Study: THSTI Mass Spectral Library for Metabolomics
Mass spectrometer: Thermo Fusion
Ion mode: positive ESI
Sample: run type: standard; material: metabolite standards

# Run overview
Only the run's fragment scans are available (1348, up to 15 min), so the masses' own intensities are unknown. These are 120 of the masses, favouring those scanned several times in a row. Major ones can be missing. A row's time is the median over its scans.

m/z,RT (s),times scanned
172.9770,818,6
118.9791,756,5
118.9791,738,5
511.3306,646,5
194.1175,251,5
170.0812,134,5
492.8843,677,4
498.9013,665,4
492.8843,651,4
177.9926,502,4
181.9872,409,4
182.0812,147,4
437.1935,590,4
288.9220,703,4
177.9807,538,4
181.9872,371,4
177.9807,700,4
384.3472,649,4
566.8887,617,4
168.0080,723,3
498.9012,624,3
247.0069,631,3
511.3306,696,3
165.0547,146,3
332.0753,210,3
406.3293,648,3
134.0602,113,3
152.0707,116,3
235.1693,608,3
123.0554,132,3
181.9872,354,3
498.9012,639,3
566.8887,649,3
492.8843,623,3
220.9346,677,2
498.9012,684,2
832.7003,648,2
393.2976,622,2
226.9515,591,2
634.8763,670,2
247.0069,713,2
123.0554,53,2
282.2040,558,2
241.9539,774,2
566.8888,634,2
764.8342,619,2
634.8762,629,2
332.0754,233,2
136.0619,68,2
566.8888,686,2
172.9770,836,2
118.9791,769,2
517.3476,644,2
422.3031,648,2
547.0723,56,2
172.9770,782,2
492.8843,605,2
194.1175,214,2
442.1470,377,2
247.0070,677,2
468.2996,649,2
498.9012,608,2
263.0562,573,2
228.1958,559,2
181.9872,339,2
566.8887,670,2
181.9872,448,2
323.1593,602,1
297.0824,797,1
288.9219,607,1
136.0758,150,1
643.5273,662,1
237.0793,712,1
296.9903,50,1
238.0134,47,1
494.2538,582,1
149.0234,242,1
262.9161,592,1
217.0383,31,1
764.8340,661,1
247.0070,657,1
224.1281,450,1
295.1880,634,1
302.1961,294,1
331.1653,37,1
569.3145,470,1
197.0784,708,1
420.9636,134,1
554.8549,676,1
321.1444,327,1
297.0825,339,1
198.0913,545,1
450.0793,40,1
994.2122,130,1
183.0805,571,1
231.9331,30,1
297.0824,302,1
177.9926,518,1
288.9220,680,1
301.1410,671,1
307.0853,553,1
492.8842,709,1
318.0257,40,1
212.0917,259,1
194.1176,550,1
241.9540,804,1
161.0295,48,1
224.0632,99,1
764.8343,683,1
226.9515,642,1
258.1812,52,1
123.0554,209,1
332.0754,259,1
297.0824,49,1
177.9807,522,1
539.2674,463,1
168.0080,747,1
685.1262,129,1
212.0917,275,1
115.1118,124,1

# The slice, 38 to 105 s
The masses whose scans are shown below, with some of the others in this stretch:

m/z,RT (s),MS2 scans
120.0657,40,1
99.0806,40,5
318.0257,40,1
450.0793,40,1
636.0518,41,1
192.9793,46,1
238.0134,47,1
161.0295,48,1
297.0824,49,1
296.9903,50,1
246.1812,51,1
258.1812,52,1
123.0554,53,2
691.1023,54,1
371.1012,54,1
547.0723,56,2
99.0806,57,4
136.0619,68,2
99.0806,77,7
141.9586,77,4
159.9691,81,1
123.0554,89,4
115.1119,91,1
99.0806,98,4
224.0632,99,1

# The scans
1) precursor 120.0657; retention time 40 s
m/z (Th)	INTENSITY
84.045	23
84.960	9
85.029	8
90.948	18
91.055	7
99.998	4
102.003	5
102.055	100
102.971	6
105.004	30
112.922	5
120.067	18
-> Ion C4H10NO3+, likely [M+H]+ of C4H9NO3; structure open.
Ranked candidates for C4H9NO3 [M+H]+: 4-amino-4-hydroxybutanoic acid, NC(O)CCC(=O)O (0.27); .gamma.-Amino-.beta.-hydroxybutyric acid, NCC(O)CC(=O)O (0.07); 3-amino-3-hydroxybutanoic acid, CC(N)(O)CC(=O)O (0.04); other (0.62)
Annotated peaks: m/z 84.045 C4H6NO+ (loss of 2 H2O); m/z 85.029 C4H5O2+ (loss of H2O + NH3); m/z 102.055 C4H8NO2+ (loss of H2O); m/z 120.067 C4H10NO3+ (precursor)

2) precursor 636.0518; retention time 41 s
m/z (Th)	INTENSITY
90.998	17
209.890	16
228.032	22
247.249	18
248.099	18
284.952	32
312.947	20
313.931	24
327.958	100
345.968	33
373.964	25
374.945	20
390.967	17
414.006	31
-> Reads as inorganic or metal-containing ion.

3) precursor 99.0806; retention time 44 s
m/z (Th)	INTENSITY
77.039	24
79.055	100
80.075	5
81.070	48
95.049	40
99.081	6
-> Ion C6H11O+, likely [M+H]+ of C6H10O; structure open.

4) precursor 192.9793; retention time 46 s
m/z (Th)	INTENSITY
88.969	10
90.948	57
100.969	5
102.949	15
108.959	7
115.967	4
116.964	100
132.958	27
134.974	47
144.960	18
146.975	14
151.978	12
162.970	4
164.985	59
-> Reads as inorganic or metal-containing ion.

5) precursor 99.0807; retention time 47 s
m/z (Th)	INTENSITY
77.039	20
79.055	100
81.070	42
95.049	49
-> Ion C6H11O+, likely [M+H]+ of C6H10O; structure open.

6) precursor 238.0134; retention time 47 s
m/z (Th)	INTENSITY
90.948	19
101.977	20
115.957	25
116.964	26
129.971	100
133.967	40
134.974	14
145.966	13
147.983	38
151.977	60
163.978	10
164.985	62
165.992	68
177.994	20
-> Reads as inorganic or metal-containing ion.

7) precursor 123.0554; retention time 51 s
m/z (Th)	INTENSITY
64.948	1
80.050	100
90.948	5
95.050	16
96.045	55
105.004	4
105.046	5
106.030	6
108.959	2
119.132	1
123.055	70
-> Likely Nicotinamide, NC(=O)c1cccnc1 (C6H6N2O, [M+H]+). Class: Pyridines and derivatives.
Ranked candidates for C6H6N2O [M+H]+: Nicotinamide, NC(=O)c1cccnc1 (0.86); other (0.14)
Annotated peaks: m/z 80.050 C5H6N+ (loss of HNCO); m/z 96.045 C5H6NO+ (loss of HCN); m/z 105.046 C6H5N2+ (loss of H2O); m/z 106.030 C6H4NO+ (loss of NH3); m/z 123.055 C6H7N2O+ (precursor)

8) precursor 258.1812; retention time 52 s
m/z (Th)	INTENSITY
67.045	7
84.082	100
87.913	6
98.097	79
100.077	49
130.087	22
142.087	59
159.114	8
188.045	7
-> Ion formula probably C12H24N3O3+.
Ranked candidates for C12H25N3O4 [M+H-H2O]+: Lysinonorleucine, NC(CCCCNCCCCC(N)C(=O)O)C(=O)O (0.12); other (0.88)
Annotated peaks: m/z 84.082 C5H10N+; m/z 98.097 C6H12N+; m/z 100.077 C5H10NO+; m/z 130.087 C6H12NO2+; m/z 142.087 C7H12NO2+

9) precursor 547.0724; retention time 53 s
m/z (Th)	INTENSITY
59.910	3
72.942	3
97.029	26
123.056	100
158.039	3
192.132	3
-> Ion formula probably C16H25N2O15P2+.
Ranked candidates for C16H25N2O15P2 [M]+: NC(=O)c1ccc[n+](C2OC(COC(COP(=O)(O)OP(=O)(O)O)C(O)C(O)C=O)C(O)C2O)c1 (0.11); NC(=O)c1ccc[n+](C2OC(COP(=O)(O)OP(=O)(O)OCC3OC(O)C(O)C3O)C(O)C2O)c1 (0.03); other (0.86)
Annotated peaks: m/z 97.029 C5H5O2+

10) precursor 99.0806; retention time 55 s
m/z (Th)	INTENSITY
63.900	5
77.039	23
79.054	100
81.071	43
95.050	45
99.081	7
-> Ion C6H11O+, likely [M+H]+ of C6H10O; structure open.

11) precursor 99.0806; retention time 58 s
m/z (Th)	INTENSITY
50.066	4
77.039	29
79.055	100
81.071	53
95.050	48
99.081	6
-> Ion C6H11O+, likely [M+H]+ of C6H10O; structure open.

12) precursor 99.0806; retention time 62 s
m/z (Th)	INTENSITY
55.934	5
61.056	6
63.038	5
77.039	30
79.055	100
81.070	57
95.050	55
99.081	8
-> Ion C6H11O+, likely [M+H]+ of C6H10O; structure open.

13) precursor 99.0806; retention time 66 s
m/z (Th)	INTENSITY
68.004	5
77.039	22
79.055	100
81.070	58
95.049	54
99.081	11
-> Ion C6H11O+, likely [M+H]+ of C6H10O; structure open.

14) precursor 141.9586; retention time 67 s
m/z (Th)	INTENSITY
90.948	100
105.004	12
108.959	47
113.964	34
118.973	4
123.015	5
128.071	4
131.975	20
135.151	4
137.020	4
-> Reads as inorganic or metal-containing ion.

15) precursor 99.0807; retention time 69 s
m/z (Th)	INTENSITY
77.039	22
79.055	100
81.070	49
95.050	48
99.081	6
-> Ion C6H11O+, likely [M+H]+ of C6H10O; structure open.

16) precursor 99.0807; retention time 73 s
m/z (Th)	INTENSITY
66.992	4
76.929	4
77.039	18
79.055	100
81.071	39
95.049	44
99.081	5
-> Ion C6H11O+, likely [M+H]+ of C6H10O; structure open.

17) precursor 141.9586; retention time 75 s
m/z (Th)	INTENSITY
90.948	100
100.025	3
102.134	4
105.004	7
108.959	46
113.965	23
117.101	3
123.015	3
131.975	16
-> Reads as inorganic or metal-containing ion.

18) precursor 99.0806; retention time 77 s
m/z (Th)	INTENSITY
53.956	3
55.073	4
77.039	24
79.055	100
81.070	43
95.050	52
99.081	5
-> Ion C6H11O+, likely [M+H]+ of C6H10O; structure open.

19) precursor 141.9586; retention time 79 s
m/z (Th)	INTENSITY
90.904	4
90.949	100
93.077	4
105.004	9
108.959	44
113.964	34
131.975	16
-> Reads as inorganic or metal-containing ion.

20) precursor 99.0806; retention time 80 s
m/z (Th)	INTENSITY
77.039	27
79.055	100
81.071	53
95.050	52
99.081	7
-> Ion C6H11O+, likely [M+H]+ of C6H10O; structure open.

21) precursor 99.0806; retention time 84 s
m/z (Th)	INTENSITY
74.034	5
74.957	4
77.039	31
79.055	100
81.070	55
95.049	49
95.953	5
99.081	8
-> Ion C6H11O+, likely [M+H]+ of C6H10O; structure open.

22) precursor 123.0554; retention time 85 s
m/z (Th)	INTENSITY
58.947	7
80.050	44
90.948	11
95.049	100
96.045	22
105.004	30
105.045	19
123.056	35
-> Ion formula C6H7N2O+; adduct and structure open.

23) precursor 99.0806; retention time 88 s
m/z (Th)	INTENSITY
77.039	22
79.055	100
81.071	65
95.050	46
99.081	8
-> Ion C6H11O+, likely [M+H]+ of C6H10O; structure open.

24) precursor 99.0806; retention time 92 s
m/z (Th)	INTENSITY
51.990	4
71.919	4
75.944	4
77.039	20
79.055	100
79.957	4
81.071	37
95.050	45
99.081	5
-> Ion C6H11O+, likely [M+H]+ of C6H10O; structure open.

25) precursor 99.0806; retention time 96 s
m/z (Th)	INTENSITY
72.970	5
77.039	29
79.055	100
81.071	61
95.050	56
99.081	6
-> Ion C6H11O+, likely [M+H]+ of C6H10O; structure open.

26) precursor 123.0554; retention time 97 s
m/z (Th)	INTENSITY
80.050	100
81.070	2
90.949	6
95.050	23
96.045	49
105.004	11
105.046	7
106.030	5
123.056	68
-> Likely Nicotinamide, NC(=O)c1cccnc1 (C6H6N2O, [M+H]+).
Ranked candidates for C6H6N2O [M+H]+: Nicotinamide, NC(=O)c1cccnc1 (0.80); other (0.20)
Annotated peaks: m/z 80.050 C5H6N+ (loss of HNCO); m/z 96.045 C5H6NO+ (loss of HCN); m/z 105.046 C6H5N2+ (loss of H2O); m/z 106.030 C6H4NO+ (loss of NH3); m/z 123.056 C6H7N2O+ (precursor)

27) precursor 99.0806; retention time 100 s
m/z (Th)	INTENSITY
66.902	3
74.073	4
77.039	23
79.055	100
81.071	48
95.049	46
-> Ion C6H11O+, likely [M+H]+ of C6H10O; structure open.

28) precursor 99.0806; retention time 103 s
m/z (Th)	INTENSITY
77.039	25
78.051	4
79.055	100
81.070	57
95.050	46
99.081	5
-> Ion C6H11O+, likely [M+H]+ of C6H10O; structure open.

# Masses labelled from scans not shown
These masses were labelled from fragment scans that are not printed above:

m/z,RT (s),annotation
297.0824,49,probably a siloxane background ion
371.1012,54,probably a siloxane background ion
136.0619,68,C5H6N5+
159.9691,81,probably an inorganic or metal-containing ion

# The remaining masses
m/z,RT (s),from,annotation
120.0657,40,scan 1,probably C4H9NO3 [M+H]+
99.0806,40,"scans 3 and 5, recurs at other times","probably C6H10O [M+H]+ (perhaps background, or a peak's tail)"
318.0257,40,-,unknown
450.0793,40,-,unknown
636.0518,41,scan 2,probably an inorganic or metal-containing ion
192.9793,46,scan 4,probably an inorganic or metal-containing ion
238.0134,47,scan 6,probably an inorganic or metal-containing ion
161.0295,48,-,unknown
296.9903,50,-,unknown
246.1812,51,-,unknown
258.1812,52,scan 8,tentatively C12H24N3O3+
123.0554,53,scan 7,"likely Nicotinamide, C6H6N2O [M+H]+"
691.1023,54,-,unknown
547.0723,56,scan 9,tentatively C16H25N2O15P2+
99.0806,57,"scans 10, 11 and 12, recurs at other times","probably C6H10O [M+H]+ (perhaps background, or a peak's tail)"
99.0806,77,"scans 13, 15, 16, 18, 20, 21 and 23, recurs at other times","probably C6H10O [M+H]+ (perhaps background, or a peak's tail)"
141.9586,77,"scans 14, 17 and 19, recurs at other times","probably an inorganic or metal-containing ion (perhaps background, or a peak's tail)"
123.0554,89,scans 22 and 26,"likely Nicotinamide, C6H6N2O [M+H]+"
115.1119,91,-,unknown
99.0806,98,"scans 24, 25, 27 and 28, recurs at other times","probably C6H10O [M+H]+ (perhaps background, or a peak's tail)"
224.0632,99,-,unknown